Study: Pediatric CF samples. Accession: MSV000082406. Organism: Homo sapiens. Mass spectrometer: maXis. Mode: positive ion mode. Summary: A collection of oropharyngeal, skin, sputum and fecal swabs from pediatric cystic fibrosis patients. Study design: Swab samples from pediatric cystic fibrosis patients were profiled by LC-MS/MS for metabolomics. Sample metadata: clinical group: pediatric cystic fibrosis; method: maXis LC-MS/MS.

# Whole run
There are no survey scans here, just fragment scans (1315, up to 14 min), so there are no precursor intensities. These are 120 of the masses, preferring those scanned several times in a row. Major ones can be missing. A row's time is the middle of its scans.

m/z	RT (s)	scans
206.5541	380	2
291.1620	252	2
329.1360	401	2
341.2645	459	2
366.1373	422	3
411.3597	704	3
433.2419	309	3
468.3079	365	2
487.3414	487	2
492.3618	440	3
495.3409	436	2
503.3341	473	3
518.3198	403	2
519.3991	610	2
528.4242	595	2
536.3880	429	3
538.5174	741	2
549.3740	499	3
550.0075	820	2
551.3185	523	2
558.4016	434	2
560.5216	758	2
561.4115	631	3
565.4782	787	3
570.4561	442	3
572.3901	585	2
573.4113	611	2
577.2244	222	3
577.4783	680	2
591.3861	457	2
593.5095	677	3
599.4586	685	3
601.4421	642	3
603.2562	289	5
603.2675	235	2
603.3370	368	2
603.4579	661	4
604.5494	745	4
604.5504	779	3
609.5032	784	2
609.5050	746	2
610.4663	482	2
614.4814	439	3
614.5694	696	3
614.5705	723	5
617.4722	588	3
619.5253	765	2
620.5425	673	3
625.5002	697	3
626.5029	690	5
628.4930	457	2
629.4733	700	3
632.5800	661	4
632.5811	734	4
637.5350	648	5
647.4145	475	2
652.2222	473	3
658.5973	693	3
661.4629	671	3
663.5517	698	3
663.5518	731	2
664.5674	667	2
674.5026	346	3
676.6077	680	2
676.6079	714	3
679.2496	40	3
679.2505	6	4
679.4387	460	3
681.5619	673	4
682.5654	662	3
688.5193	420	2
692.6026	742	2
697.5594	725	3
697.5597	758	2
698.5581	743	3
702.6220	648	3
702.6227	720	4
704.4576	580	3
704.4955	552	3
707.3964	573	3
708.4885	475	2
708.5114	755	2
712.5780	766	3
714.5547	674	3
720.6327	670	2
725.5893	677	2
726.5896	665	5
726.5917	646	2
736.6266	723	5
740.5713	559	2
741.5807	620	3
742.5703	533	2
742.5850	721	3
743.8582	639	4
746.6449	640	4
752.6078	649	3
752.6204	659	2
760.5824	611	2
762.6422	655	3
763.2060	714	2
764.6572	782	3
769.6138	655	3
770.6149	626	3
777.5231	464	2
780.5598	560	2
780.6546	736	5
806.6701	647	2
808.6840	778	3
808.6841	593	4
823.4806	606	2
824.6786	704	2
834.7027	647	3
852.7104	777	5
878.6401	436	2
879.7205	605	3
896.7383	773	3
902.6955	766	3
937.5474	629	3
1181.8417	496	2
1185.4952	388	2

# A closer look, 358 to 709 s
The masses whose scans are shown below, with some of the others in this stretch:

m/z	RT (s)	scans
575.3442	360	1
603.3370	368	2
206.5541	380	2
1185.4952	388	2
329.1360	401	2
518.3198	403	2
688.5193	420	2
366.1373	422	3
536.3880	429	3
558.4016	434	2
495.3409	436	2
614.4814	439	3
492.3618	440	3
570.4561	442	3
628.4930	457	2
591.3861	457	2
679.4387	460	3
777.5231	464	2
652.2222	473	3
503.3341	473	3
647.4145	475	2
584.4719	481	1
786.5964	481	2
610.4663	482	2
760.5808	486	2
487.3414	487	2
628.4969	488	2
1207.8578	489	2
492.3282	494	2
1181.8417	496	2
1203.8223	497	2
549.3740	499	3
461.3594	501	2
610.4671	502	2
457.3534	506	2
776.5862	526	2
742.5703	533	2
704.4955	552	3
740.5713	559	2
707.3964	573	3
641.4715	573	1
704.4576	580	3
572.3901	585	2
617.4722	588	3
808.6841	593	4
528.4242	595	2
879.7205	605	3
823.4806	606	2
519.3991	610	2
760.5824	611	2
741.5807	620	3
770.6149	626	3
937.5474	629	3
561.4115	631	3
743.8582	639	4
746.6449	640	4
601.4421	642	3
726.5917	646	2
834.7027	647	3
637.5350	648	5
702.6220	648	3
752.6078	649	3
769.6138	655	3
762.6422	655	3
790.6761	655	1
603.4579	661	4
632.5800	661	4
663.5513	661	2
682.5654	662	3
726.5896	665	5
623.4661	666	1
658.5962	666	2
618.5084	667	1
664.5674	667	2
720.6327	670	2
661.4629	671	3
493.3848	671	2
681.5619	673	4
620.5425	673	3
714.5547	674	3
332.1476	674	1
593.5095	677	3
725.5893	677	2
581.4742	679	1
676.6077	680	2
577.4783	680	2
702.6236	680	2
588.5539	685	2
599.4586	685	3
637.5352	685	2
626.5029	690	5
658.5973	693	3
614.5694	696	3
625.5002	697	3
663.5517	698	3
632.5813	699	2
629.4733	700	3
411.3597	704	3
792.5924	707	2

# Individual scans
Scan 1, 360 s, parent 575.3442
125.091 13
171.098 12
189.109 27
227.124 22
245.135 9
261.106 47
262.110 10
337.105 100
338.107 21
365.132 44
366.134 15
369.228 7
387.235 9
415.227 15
Best ion formula, uncertain: C29H51O11+. A better scan would help confirm this. Some main peaks are unassigned, so the spectrum may be mixed.

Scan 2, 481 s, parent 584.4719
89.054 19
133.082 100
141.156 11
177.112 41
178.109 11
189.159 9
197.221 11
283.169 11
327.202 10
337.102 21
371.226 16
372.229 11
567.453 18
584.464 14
Likely formula C30H62O9 ([M+NH4]+, ion C30H66NO9+). Some main peaks are unassigned, so the spectrum may be mixed.

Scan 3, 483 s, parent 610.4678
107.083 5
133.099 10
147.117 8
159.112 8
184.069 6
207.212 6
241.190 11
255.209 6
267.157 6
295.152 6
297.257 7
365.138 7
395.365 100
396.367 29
Best ion formula, uncertain: C35H64NO7+. A better scan would help confirm this. Some main peaks are unassigned, so the spectrum may be mixed.

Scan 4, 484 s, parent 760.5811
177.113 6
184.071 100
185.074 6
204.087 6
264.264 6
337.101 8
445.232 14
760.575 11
The ion is C42H83NO8P+.

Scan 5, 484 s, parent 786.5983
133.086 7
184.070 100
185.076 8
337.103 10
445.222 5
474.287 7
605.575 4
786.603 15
The ion is C44H85NO8P+.

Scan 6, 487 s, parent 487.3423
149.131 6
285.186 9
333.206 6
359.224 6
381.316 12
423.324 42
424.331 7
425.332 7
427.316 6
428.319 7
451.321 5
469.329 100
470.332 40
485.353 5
Likely formula C30H46O5 ([M+H]+, ion C30H47O5+). A better scan would help confirm this.

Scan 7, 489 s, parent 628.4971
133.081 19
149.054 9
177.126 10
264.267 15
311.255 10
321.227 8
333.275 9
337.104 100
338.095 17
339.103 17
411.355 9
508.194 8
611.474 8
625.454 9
The ion is C32H70NO10+. A better scan would help confirm this.

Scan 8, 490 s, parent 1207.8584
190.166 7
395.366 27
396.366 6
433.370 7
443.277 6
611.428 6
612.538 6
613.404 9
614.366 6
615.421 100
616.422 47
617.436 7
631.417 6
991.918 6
Best ion formula, uncertain: C70H120NaO14+. Another ion of the same compound would help confirm this. Some main peaks are unassigned, so the spectrum may be mixed.

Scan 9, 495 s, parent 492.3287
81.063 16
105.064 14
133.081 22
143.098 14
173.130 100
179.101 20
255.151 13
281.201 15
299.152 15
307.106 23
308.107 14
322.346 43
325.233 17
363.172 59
No confident match or formula.

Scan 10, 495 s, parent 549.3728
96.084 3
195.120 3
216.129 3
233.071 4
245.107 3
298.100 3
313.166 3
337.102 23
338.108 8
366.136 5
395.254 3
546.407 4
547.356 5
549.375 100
Best ion formula, uncertain: C30H54NaO7+. Another ion of the same compound would help confirm this.

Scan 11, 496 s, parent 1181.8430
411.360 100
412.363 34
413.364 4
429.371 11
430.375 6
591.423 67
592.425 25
The ion is C70H117O14+. Some main peaks are unassigned, so the spectrum may be mixed.

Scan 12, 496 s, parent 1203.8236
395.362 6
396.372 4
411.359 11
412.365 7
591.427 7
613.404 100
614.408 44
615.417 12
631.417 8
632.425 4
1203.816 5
Best ion formula, uncertain: C70H116NaO14+. Some main peaks are unassigned, so the spectrum may be mixed.

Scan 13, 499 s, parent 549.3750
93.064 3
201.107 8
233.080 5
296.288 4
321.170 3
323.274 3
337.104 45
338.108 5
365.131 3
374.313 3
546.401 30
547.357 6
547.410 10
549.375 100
Best ion formula, uncertain: C30H54NaO7+. Another ion of the same compound would help confirm this.

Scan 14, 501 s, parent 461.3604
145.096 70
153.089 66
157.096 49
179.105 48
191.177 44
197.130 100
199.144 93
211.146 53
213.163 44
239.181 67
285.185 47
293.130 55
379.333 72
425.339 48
Precursor loses 2 H2O to 425.339. Best ion formula, uncertain: C29H49O4+.

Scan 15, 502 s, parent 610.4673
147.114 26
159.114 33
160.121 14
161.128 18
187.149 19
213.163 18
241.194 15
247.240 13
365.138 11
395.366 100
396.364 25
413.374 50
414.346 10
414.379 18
Likely formula C35H60O7 ([M+NH4]+, ion C35H64NO7+). Some main peaks are unassigned, so the spectrum may be mixed.

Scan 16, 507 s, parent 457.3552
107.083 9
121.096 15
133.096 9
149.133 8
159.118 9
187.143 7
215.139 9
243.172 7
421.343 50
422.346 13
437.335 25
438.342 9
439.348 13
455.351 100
Fragments with one fitting formula: 149.133 C11H17+, 121.096 C4H13N2O2+.

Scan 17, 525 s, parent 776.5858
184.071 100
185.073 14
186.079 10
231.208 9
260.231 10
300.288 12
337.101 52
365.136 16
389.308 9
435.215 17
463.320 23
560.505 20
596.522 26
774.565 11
Precursor loses C6H12O6 to 596.522.

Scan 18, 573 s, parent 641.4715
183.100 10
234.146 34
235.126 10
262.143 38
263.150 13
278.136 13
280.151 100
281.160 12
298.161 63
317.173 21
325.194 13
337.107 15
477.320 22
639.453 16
Not annotated.

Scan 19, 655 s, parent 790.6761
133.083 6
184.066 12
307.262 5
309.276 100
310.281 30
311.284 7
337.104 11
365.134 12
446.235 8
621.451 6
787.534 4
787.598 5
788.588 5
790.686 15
Best ion formula, uncertain: C45H92NO9+. A better scan would help confirm this.

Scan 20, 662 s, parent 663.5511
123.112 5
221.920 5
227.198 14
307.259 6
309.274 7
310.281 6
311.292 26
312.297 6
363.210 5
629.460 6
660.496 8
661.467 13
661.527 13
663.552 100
Best ion formula, uncertain: C41H75O6+. A better scan would help confirm this.

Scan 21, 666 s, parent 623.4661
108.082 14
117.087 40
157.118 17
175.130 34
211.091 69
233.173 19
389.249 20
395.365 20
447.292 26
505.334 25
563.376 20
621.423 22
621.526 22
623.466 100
Best ion formula, uncertain: C38H64NaO5+. Another ion of the same compound would help confirm this. Some main peaks are unassigned, so the spectrum may be mixed.

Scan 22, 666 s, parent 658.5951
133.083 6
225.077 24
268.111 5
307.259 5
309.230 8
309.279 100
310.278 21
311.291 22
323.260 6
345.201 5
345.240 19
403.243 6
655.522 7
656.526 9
Tentative formulas, best first: C39H80NO6+, score 0.59. If right, neutral C39H76O6, [M+NH4]+.

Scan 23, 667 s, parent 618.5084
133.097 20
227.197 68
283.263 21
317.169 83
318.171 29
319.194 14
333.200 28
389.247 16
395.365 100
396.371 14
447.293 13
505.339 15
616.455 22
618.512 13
Best ion formula, uncertain: C38H68NO5+.

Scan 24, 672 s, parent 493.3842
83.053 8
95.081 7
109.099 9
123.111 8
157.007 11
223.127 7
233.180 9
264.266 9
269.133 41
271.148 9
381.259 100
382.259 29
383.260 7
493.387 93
Likely formula C28H54O5 ([M+Na]+, ion C28H54NaO5+). A better scan would help confirm this.
Chance of each structure for C28H54O5 [M+Na]+:
  17% 2-ethylhexyl 6-[6-(2-ethylhexoxy)-6-oxohexoxy]hexanoate, CCCCC(CC)COC(=O)CCCCCOCCCCCC(=O)OCC(CC)CCCC
  83% something else

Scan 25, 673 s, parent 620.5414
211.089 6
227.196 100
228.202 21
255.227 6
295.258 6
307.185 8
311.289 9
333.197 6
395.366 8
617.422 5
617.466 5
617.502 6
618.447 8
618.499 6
Best ion formula, uncertain: C35H74NO7+. A better scan would help confirm this. Some main peaks are unassigned, so the spectrum may be mixed.

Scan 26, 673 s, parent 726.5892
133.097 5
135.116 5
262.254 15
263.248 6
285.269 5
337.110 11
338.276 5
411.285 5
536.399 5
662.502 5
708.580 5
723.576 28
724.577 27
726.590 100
Precursor loses H2O to 708.580. The ion is C42H80NO8+. A better scan would help confirm this.

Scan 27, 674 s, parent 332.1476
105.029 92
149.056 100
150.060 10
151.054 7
Best ion formula, uncertain: C18H22NO5+. This spectrum alone may not be enough to confirm it. Some main peaks are unassigned, so the spectrum may be mixed.

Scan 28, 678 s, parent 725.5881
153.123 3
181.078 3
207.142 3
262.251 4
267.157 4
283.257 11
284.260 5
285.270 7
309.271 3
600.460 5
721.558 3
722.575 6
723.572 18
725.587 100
Best ion formula, uncertain: C41H82NaO8+. Another ion of the same compound would help confirm this.

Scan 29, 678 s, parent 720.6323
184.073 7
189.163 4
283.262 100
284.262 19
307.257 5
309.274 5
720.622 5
Tentatively CCCCCCCCCCCCCCCC(=O)OCCOCCOCCOCCOCCOCCOCCCCCCCCCCCCC or a related isomer (C41H82O8, [M+NH4]+).

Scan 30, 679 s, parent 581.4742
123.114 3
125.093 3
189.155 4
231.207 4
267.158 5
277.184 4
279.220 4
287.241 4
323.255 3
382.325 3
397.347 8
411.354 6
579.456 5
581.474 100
Best ion formula, uncertain: C33H66NaO6+. Another ion of the same compound would help confirm this.

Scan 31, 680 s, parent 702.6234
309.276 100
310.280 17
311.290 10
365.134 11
Best ion formula, uncertain: C41H84NO7+.

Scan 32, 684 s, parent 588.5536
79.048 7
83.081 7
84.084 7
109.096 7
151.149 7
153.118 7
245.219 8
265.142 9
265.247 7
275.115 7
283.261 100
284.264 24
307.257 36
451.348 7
Likely formula C35H70O5 ([M+NH4]+, ion C35H74NO5+). A better scan would help confirm this.
Chance of each structure for C35H70O5 [M+NH4]+:
  42% 2-[2-(2-tridecoxyethoxy)ethoxy]ethyl hexadecanoate, CCCCCCCCCCCCCCCC(=O)OCCOCCOCCOCCCCCCCCCCCCC
  58% something else

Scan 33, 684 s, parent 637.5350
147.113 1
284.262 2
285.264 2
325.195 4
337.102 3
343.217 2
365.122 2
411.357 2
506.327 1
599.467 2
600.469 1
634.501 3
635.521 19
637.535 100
The ion is C37H74NaO6+. Another ion of the same compound would help confirm this.

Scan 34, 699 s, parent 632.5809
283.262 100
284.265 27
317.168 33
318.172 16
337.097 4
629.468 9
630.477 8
Likely formula C37H74O6 ([M+NH4]+, ion C37H78NO6+). Likely class: Fatty Acyls.
Chance of each structure for C37H74O6 [M+NH4]+:
  50% CCCCCCCCCCCCCCCC(=O)OCCOCCOCCOCCOCCCCCCCCCCCCC
  50% something else

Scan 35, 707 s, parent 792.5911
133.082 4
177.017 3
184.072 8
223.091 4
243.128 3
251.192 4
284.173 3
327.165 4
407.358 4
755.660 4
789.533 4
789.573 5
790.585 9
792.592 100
Lipid: PC O-38:6 (C46H82NO7P, [M+H]+). Sum composition; the individual chains are not resolved.

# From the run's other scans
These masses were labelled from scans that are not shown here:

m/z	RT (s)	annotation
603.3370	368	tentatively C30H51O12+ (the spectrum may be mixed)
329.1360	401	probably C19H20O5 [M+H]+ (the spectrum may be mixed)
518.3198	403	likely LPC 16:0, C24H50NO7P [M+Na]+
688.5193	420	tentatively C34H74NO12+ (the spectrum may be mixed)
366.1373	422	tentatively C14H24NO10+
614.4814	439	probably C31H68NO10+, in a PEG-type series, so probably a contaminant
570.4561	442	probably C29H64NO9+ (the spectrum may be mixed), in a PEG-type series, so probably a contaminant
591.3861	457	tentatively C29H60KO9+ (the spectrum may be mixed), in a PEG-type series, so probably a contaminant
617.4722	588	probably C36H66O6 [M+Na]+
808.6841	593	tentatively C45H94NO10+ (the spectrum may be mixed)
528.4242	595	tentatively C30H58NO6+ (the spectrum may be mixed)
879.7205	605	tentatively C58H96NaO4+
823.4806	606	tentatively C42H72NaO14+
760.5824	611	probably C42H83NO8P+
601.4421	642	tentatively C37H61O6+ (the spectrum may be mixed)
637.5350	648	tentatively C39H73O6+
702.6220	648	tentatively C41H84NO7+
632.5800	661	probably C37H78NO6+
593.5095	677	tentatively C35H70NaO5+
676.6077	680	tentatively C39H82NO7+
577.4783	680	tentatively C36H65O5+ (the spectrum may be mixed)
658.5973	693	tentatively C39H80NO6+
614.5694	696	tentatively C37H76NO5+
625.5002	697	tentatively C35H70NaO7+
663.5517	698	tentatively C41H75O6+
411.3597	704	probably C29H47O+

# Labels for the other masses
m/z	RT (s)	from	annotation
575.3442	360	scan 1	tentatively C29H51O11+ (the spectrum may be mixed)
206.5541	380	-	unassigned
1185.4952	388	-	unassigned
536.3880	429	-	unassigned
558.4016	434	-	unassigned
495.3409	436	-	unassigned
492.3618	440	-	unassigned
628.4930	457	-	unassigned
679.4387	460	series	probably an ethoxylated polymer, one of a series with steps of C2H4O
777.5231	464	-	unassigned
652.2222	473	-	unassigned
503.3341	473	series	probably an ethoxylated polymer, one of a series with steps of C2H4O
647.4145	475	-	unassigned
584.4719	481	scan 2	probably C30H62O9 [M+NH4]+ (the spectrum may be mixed), in a PEG-type series, so probably a contaminant
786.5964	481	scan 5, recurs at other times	probably C44H85NO8P+ (perhaps background, or a peak's tail)
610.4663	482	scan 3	tentatively C35H64NO7+ (the spectrum may be mixed)
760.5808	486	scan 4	probably C42H83NO8P+
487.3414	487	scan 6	probably C30H46O5 [M+H]+
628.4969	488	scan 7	probably C32H70NO10+, in a PEG-type series, so probably a contaminant
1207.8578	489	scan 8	tentatively C70H120NaO14+ (the spectrum may be mixed)
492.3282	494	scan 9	unassigned
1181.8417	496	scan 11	probably C70H117O14+ (the spectrum may be mixed)
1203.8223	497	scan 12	tentatively C70H116NaO14+ (the spectrum may be mixed)
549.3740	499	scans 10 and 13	tentatively C30H54NaO7+
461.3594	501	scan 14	tentatively C29H49O4+
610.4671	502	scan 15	probably C35H60O7 [M+NH4]+ (the spectrum may be mixed)
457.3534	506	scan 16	unassigned
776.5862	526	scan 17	unassigned
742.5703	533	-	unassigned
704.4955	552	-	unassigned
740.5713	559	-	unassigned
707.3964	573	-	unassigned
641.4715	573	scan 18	unassigned
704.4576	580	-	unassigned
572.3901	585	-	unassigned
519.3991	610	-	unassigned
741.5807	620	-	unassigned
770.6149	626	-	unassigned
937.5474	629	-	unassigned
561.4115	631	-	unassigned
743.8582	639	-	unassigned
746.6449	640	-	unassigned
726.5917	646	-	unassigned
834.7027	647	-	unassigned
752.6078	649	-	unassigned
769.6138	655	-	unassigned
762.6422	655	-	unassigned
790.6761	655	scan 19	tentatively C45H92NO9+
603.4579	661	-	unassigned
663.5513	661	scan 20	tentatively C41H75O6+
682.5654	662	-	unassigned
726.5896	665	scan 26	probably C42H80NO8+
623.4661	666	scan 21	tentatively C38H64NaO5+ (the spectrum may be mixed)
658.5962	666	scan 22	unassigned
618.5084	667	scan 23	tentatively C38H68NO5+
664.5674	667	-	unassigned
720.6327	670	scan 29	tentatively CCCCCCCCCCCCCCCC(=O)OCCOCCOCCOCCOCCOCCOCCCCCCCCCCCCC or an isomer, C41H82O8 [M+NH4]+, usually a lab contaminant
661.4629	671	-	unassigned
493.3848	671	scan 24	probably C28H54O5 [M+Na]+
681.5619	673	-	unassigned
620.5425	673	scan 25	tentatively C35H74NO7+ (the spectrum may be mixed)
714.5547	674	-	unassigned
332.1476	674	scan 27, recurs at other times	tentatively C18H22NO5+ (the spectrum may be mixed) (perhaps background, or a peak's tail)
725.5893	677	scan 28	tentatively C41H82NaO8+
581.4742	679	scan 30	tentatively C33H66NaO6+
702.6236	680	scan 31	tentatively C41H84NO7+
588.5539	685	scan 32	probably C35H70O5 [M+NH4]+
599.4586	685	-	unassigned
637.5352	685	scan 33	probably C37H74NaO6+
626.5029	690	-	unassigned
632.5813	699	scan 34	probably C37H74O6 [M+NH4]+
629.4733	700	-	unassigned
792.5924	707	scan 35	PC O-38:6, C46H82NO7P [M+H]+